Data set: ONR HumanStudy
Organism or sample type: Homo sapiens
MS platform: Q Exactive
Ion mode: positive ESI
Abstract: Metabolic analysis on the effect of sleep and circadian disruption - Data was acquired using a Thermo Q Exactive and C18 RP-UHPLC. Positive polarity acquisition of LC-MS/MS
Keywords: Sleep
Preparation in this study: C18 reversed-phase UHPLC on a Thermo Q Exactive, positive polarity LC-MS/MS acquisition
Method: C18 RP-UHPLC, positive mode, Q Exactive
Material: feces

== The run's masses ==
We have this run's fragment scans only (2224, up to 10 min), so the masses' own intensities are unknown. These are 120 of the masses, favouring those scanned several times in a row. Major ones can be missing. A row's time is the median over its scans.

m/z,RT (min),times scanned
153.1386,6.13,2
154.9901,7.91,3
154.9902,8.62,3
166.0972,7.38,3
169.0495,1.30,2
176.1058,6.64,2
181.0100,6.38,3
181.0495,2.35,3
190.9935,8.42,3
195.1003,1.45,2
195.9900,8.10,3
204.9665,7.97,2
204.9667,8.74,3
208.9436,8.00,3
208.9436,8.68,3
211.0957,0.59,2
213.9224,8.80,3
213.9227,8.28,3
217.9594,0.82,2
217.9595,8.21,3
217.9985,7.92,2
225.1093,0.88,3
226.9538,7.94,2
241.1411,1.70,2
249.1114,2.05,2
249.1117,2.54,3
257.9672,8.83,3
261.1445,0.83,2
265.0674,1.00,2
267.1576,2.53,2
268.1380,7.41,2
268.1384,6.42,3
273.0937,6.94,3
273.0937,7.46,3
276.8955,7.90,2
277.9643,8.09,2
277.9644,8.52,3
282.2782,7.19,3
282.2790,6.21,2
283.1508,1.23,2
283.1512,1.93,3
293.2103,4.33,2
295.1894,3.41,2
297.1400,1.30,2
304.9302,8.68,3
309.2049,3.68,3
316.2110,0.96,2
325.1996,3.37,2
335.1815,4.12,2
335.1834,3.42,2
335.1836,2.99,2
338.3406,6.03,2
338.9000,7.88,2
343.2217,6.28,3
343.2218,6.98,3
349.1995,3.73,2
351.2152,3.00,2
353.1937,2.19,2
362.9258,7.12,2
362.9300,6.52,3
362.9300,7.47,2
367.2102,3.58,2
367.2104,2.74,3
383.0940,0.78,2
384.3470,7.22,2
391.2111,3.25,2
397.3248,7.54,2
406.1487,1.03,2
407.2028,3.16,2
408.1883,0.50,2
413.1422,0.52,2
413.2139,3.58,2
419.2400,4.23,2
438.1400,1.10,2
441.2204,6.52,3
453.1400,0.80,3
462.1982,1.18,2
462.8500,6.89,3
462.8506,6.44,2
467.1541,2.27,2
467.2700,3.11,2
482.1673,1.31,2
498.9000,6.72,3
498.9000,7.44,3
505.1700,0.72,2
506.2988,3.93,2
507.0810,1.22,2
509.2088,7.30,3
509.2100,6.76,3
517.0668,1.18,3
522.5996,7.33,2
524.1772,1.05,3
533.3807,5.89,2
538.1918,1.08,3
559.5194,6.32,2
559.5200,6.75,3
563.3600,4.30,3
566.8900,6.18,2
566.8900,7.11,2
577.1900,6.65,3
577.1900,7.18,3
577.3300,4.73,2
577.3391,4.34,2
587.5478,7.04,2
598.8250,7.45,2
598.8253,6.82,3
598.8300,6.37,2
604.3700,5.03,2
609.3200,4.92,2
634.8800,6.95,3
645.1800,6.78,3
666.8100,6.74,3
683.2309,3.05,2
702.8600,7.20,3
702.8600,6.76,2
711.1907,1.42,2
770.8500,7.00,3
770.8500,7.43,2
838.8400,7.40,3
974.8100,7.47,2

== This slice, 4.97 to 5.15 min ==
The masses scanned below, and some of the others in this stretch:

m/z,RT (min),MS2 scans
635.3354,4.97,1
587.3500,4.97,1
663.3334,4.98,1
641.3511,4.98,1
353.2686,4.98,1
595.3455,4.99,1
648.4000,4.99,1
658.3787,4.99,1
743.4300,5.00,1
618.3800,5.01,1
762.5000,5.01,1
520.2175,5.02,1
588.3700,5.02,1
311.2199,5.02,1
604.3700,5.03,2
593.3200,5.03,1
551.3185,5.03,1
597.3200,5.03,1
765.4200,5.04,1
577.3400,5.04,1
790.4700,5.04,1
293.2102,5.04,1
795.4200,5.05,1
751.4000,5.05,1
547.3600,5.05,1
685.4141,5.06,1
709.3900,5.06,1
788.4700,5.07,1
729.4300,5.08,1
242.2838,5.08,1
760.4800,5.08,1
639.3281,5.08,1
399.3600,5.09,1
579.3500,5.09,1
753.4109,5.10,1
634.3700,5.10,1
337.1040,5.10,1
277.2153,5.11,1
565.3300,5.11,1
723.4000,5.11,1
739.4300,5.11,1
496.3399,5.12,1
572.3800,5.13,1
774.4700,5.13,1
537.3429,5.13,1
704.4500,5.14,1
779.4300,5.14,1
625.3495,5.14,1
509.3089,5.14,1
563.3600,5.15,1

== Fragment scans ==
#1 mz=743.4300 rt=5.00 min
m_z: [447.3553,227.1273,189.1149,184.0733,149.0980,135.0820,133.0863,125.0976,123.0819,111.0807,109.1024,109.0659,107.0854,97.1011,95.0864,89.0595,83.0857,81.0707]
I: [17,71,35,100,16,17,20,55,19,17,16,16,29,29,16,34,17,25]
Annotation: By mass alone: 109.1024 C8H13+, 109.0659 C7H9O+, 107.0854 C8H11+, 97.1011 C7H13+, 95.0864 C7H11+, 89.0595 C4H9O2+, 83.0857 C6H11+, 81.0707 C6H9+. Often a marker: 89.0595 (polyethylene glycol unit); isomers are possible.

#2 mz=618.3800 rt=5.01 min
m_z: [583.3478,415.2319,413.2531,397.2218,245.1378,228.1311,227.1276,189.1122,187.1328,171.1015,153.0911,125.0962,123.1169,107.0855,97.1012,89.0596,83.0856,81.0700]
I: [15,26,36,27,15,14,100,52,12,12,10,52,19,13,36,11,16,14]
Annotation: Best ion formula, uncertain: C31H56NO11+.
Assigned peaks: 81.0700 C6H9+; 83.0856 C6H11+; 89.0596 C4H9O2+; 97.1012 C7H13+; 107.0855 C8H11+; 123.1169 C9H15+; 125.0962 C8H13O+; 153.0911 C9H13O2+; 171.1015 C9H15O3+; 187.1328 C10H19O3+; 189.1122 C9H17O4+; 227.1276 C12H19O4+; 245.1378 C12H21O5+; 397.2218 C21H33O7+; 413.2531 C22H37O7+; 415.2319 C21H35O8+; 583.3478 C31H51O10+

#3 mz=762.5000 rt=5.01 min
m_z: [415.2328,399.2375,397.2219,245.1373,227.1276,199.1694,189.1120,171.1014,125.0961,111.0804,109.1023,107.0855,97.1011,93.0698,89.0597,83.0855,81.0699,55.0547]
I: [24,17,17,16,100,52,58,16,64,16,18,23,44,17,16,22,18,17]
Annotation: Best ion formula, uncertain: C39H72NO13+. This scan alone may not settle the call.
Assigned peaks: 55.0547 C4H7+; 81.0699 C6H9+; 83.0855 C6H11+; 89.0597 C4H9O2+; 93.0698 C7H9+; 97.1011 C7H13+; 107.0855 C8H11+; 109.1023 C8H13+; 111.0804 C7H11O+; 125.0961 C8H13O+; 171.1014 C9H15O3+; 189.1120 C9H17O4+; 199.1694 C12H23O2+; 227.1276 C12H19O4+; 245.1373 C12H21O5+; 397.2219 C21H33O7+; 399.2375 C21H35O7+; 415.2328 C21H35O8+

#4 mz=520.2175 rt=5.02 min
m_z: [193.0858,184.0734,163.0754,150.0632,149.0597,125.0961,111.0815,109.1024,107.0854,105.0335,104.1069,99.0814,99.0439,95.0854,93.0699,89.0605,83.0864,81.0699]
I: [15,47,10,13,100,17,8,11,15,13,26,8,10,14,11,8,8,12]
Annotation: By mass alone: 111.0815 C7H11O+, 107.0854 C8H11+, 104.1069 C5H14NO+, 99.0814 C6H11O+, 95.0854 C7H11+, 93.0699 C7H9+, 89.0605 C4H9O2+, 83.0864 C6H11+, 81.0699 C6H9+. Often a marker: 104.1069 (choline); isomers are possible. Tentative formulas, best first: C26H34NO10+ 0.20.

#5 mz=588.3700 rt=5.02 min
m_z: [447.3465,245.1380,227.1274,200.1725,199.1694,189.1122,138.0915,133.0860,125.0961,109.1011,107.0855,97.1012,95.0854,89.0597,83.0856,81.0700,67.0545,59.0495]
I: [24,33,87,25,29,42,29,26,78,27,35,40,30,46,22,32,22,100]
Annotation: Best ion formula, uncertain: C30H54NO10+. This scan alone may not settle the call.
Assigned peaks: 59.0495 C3H7O+; 67.0545 C5H7+; 81.0700 C6H9+; 83.0856 C6H11+; 89.0597 C4H9O2+; 95.0854 C7H11+; 97.1012 C7H13+; 107.0855 C8H11+; 109.1011 C8H13+; 125.0961 C8H13O+; 133.0860 C6H13O3+; 189.1122 C9H17O4+; 199.1694 C12H23O2+; 227.1274 C12H19O4+; 245.1380 C12H21O5+; 447.3465 C28H47O4+

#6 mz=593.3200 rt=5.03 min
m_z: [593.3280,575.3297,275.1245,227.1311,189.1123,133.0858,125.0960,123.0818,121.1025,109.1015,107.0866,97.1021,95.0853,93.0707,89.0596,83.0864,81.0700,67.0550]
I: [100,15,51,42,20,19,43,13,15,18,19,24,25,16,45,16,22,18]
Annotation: By mass alone: 109.1015 C8H13+, 107.0866 C8H11+, 97.1021 C7H13+, 95.0853 C7H11+, 93.0707 C7H9+, 89.0596 C4H9O2+, 83.0864 C6H11+, 81.0700 C6H9+, 67.0550 C5H7+. Often a marker: 89.0596 (polyethylene glycol unit); isomers are possible.

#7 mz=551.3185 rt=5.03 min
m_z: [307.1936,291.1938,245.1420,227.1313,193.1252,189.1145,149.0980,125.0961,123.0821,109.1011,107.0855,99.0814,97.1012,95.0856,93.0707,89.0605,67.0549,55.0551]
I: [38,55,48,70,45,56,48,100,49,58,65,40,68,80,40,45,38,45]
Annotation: By mass alone: 109.1011 C8H13+, 107.0855 C8H11+, 99.0814 C6H11O+, 97.1012 C7H13+, 95.0856 C7H11+, 93.0707 C7H9+, 89.0605 C4H9O2+, 67.0549 C5H7+, 55.0551 C4H7+. Often a marker: 89.0605 (polyethylene glycol unit); isomers are possible.

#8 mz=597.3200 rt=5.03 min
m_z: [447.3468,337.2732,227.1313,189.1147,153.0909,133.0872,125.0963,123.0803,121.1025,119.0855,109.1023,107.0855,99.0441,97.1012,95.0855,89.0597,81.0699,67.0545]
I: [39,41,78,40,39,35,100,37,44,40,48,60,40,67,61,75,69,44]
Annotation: By mass alone: 119.0855 C9H11+, 109.1023 C8H13+, 107.0855 C8H11+, 97.1012 C7H13+, 95.0855 C7H11+, 89.0597 C4H9O2+, 81.0699 C6H9+, 67.0545 C5H7+. Often a marker: 89.0597 (polyethylene glycol unit); isomers are possible.

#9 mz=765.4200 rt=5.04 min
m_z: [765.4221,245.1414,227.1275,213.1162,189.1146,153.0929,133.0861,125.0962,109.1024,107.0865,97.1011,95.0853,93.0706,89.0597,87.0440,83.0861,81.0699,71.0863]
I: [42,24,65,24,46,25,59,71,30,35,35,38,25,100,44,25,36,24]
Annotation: By mass alone: 109.1024 C8H13+, 107.0865 C8H11+, 97.1011 C7H13+, 95.0853 C7H11+, 93.0706 C7H9+, 89.0597 C4H9O2+, 87.0440 C4H7O2+, 83.0861 C6H11+, 81.0699 C6H9+, 71.0863 C5H11+. Often a marker: 89.0597 (polyethylene glycol unit); isomers are possible.

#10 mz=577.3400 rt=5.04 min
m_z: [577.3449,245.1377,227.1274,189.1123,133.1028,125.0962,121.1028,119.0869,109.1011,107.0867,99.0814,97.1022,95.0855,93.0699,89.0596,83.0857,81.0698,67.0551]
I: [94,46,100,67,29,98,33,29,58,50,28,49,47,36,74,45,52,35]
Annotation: By mass alone: 109.1011 C8H13+, 107.0867 C8H11+, 99.0814 C6H11O+, 97.1022 C7H13+, 95.0855 C7H11+, 93.0699 C7H9+, 89.0596 C4H9O2+, 83.0857 C6H11+, 81.0698 C6H9+, 67.0551 C5H7+. Often a marker: 89.0596 (polyethylene glycol unit); isomers are possible.

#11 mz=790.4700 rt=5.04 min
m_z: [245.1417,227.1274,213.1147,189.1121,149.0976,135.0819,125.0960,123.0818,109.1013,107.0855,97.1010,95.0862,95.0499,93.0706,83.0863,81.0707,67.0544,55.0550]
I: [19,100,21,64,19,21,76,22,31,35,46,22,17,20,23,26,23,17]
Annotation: By mass alone: 109.1013 C8H13+, 107.0855 C8H11+, 97.1010 C7H13+, 95.0862 C7H11+, 95.0499 C6H7O+, 93.0706 C7H9+, 83.0863 C6H11+, 81.0707 C6H9+, 67.0544 C5H7+, 55.0550 C4H7+.

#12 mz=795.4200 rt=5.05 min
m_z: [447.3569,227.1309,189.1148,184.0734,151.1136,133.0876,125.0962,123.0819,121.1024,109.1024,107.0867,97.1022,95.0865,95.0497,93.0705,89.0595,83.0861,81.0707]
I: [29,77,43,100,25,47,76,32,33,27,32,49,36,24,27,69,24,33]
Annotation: By mass alone: 109.1024 C8H13+, 107.0867 C8H11+, 97.1022 C7H13+, 95.0865 C7H11+, 95.0497 C6H7O+, 93.0705 C7H9+, 89.0595 C4H9O2+, 83.0861 C6H11+, 81.0707 C6H9+. Often a marker: 89.0595 (polyethylene glycol unit); isomers are possible.

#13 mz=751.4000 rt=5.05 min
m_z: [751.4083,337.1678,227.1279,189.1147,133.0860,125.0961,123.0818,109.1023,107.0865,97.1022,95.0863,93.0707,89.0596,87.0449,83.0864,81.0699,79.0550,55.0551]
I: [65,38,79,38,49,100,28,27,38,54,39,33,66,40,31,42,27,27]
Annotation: By mass alone: 109.1023 C8H13+, 107.0865 C8H11+, 97.1022 C7H13+, 95.0863 C7H11+, 93.0707 C7H9+, 89.0596 C4H9O2+, 87.0449 C4H7O2+, 83.0864 C6H11+, 81.0699 C6H9+, 79.0550 C6H7+, 55.0551 C4H7+. Often a marker: 89.0596 (polyethylene glycol unit); isomers are possible.

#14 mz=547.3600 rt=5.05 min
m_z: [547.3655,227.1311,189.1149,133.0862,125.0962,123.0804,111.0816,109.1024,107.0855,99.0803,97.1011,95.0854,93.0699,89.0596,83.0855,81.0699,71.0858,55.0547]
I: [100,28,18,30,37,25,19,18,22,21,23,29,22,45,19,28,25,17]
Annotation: By mass alone: 111.0816 C7H11O+, 109.1024 C8H13+, 107.0855 C8H11+, 97.1011 C7H13+, 95.0854 C7H11+, 93.0699 C7H9+, 89.0596 C4H9O2+, 83.0855 C6H11+, 81.0699 C6H9+, 71.0858 C5H11+, 55.0547 C4H7+. Often a marker: 89.0596 (polyethylene glycol unit); isomers are possible. Tentative formulas, best first: C27H51N2O9+ 0.12.

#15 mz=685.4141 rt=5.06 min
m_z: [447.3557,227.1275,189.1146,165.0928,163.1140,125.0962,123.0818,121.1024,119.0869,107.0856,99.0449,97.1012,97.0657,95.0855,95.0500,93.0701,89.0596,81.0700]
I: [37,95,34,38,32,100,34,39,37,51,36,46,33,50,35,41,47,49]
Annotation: By mass alone: 107.0856 C8H11+, 99.0449 C5H7O2+, 97.1012 C7H13+, 97.0657 C6H9O+, 95.0855 C7H11+, 95.0500 C6H7O+, 93.0701 C7H9+, 89.0596 C4H9O2+, 81.0700 C6H9+. Often a marker: 89.0596 (polyethylene glycol unit); isomers are possible.

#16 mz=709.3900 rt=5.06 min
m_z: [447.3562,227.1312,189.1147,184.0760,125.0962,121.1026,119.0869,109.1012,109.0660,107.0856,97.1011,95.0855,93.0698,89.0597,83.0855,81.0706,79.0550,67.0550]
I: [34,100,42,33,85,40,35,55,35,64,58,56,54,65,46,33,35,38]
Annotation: By mass alone: 109.1012 C8H13+, 107.0856 C8H11+, 97.1011 C7H13+, 95.0855 C7H11+, 93.0698 C7H9+, 89.0597 C4H9O2+, 83.0855 C6H11+, 81.0706 C6H9+, 79.0550 C6H7+, 67.0550 C5H7+. Often a marker: 89.0597 (polyethylene glycol unit); isomers are possible.

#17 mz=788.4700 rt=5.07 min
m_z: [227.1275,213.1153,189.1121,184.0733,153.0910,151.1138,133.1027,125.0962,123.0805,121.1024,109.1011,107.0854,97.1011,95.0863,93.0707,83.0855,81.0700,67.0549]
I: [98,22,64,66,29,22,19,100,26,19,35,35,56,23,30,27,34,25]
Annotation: By mass alone: 109.1011 C8H13+, 107.0854 C8H11+, 97.1011 C7H13+, 95.0863 C7H11+, 93.0707 C7H9+, 83.0855 C6H11+, 81.0700 C6H9+, 67.0549 C5H7+.

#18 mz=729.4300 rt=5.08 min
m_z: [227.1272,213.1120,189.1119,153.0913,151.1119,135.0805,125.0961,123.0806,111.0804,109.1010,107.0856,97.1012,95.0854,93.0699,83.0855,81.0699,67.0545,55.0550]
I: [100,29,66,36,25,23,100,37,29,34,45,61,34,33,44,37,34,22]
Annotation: By mass alone: 109.1010 C8H13+, 107.0856 C8H11+, 97.1012 C7H13+, 95.0854 C7H11+, 93.0699 C7H9+, 83.0855 C6H11+, 81.0699 C6H9+, 67.0545 C5H7+, 55.0550 C4H7+.

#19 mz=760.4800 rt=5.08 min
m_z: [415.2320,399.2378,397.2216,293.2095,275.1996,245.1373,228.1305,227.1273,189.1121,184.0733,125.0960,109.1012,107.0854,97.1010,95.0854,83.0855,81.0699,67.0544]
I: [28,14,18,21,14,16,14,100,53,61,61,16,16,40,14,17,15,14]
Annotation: By mass alone: 109.1012 C8H13+, 107.0854 C8H11+, 97.1010 C7H13+, 95.0854 C7H11+, 83.0855 C6H11+, 81.0699 C6H9+, 67.0544 C5H7+.

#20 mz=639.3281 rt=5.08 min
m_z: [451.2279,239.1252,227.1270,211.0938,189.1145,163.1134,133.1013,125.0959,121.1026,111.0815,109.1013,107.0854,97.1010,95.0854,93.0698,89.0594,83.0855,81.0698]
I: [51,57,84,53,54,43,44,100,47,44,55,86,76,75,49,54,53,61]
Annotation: By mass alone: 133.1013 C10H13+, 111.0815 C7H11O+, 109.1013 C8H13+, 107.0854 C8H11+, 97.1010 C7H13+, 95.0854 C7H11+, 93.0698 C7H9+, 89.0594 C4H9O2+, 83.0855 C6H11+, 81.0698 C6H9+. Often a marker: 89.0594 (polyethylene glycol unit); isomers are possible.

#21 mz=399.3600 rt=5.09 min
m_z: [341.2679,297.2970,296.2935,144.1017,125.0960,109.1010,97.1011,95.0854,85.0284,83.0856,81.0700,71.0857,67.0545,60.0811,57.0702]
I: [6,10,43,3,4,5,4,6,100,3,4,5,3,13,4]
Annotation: [M+H]+ of C23H46N2O3; probably pendecamaine, CCCCCCCCCCCCCCCC(=O)NCCC[N+](C)(C)CC(=O)[O-] or a near isomer. Class: Carboxylic acids and derivatives.
Assigned peaks: 57.0702 C4H9+; 60.0811 C3H10N+; 71.0857 C5H11+; 85.0284 C4H5O2+; 95.0854 C7H11+; 109.1010 C8H13+; 296.2935 C19H38NO+

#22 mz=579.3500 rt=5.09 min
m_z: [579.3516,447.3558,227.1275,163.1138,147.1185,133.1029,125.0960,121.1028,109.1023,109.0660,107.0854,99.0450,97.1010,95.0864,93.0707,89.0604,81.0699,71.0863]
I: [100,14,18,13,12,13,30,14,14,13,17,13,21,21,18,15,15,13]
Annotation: By mass alone: 109.1023 C8H13+, 107.0854 C8H11+, 99.0450 C5H7O2+, 97.1010 C7H13+, 95.0864 C7H11+, 93.0707 C7H9+, 89.0604 C4H9O2+, 81.0699 C6H9+, 71.0863 C5H11+. Often a marker: 89.0604 (polyethylene glycol unit); isomers are possible.

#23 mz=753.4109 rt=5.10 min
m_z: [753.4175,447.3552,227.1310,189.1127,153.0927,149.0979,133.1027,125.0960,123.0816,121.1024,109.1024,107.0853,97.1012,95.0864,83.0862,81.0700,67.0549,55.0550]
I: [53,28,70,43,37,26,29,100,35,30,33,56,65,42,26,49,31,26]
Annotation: By mass alone: 123.0816 C8H11O+, 121.1024 C9H13+, 109.1024 C8H13+, 107.0853 C8H11+, 97.1012 C7H13+, 95.0864 C7H11+, 83.0862 C6H11+, 81.0700 C6H9+, 67.0549 C5H7+, 55.0550 C4H7+.

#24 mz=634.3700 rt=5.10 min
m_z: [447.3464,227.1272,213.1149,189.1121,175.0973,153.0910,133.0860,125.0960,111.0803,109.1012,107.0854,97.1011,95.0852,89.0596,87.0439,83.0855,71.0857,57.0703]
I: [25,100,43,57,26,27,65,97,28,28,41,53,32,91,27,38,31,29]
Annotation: By mass alone: 109.1012 C8H13+, 107.0854 C8H11+, 97.1011 C7H13+, 95.0852 C7H11+, 89.0596 C4H9O2+, 87.0439 C4H7O2+, 83.0855 C6H11+, 71.0857 C5H11+, 57.0703 C4H9+. Often a marker: 89.0596 (polyethylene glycol unit); isomers are possible.

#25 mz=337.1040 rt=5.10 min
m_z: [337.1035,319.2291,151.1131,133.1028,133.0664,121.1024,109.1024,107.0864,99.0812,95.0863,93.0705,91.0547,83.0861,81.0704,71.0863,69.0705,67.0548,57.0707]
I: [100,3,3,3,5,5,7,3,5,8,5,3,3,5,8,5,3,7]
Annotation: Likely formula C18H18O5 ([M+Na]+, ion C18H18NaO5+). This scan alone may not settle the call.
Assigned peaks: 57.0707 C4H9+; 67.0548 C5H7+; 69.0705 C5H9+; 71.0863 C5H11+; 81.0704 C6H9+; 83.0861 C6H11+; 91.0547 C7H7+; 93.0705 C7H9+; 95.0863 C7H11+; 99.0812 C6H11O+; 107.0864 C8H11+; 109.1024 C8H13+; 121.1024 C9H13+; 337.1035 C18H18NaO5+ precursor

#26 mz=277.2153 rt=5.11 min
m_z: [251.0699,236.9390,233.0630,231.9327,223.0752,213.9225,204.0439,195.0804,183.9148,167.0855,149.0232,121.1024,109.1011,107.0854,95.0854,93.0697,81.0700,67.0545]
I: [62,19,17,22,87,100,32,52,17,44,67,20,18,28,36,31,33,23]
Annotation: The ion is C18H29O2+. Much of the strong signal is not assigned to this ion.

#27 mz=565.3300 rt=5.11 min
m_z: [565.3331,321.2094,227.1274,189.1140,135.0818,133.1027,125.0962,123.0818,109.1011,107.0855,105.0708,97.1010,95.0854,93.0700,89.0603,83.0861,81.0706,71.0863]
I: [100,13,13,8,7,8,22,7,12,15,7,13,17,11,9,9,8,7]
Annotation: By mass alone: 109.1011 C8H13+, 107.0855 C8H11+, 105.0708 C8H9+, 97.1010 C7H13+, 95.0854 C7H11+, 93.0700 C7H9+, 89.0603 C4H9O2+, 83.0861 C6H11+, 81.0706 C6H9+, 71.0863 C5H11+. Often a marker: 89.0603 (polyethylene glycol unit); isomers are possible.

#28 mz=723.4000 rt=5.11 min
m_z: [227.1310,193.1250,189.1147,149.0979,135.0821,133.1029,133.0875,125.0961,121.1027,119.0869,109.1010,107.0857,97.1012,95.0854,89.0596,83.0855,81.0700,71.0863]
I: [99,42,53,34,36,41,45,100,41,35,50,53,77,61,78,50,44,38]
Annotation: By mass alone: 109.1010 C8H13+, 107.0857 C8H11+, 97.1012 C7H13+, 95.0854 C7H11+, 89.0596 C4H9O2+, 83.0855 C6H11+, 81.0700 C6H9+, 71.0863 C5H11+. Often a marker: 89.0596 (polyethylene glycol unit); isomers are possible.

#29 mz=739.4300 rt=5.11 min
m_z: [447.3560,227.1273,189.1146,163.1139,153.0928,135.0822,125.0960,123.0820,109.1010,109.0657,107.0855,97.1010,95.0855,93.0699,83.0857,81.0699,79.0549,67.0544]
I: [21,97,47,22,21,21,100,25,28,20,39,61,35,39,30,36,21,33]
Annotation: By mass alone: 109.1010 C8H13+, 109.0657 C7H9O+, 107.0855 C8H11+, 97.1010 C7H13+, 95.0855 C7H11+, 93.0699 C7H9+, 83.0857 C6H11+, 81.0699 C6H9+, 79.0549 C6H7+, 67.0544 C5H7+.

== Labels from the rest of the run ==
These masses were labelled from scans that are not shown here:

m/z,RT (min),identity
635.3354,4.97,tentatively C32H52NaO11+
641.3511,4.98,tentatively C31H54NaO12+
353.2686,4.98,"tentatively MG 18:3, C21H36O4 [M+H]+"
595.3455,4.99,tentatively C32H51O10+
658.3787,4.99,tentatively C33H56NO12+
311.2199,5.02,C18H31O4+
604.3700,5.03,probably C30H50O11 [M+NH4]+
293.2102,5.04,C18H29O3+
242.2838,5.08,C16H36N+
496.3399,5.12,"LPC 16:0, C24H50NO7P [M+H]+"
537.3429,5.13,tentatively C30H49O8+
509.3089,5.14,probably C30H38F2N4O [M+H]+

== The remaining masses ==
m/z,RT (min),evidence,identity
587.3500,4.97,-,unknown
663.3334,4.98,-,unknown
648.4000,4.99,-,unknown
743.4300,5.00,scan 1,unknown
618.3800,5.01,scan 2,tentatively C31H56NO11+
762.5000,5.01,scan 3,tentatively C39H72NO13+
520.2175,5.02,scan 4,unknown
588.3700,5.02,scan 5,tentatively C30H54NO10+
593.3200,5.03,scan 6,unknown
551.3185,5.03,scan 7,unknown
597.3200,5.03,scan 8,unknown
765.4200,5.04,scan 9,unknown
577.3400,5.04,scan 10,unknown
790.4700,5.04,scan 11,unknown
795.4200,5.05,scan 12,unknown
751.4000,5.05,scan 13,unknown
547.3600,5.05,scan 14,unknown
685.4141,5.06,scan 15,unknown
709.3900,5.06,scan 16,unknown
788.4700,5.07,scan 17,unknown
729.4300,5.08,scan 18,unknown
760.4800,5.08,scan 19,unknown
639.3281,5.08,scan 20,unknown
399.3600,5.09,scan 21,"likely pendecamaine or an isomer, C23H46N2O3 [M+H]+, usually a lab contaminant"
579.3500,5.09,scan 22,unknown
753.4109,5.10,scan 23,unknown
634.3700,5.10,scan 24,unknown
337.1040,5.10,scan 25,probably C18H18O5 [M+Na]+
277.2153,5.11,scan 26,probably C18H29O2+ (the spectrum may be mixed)
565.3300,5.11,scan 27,unknown
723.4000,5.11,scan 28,unknown
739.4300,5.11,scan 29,unknown
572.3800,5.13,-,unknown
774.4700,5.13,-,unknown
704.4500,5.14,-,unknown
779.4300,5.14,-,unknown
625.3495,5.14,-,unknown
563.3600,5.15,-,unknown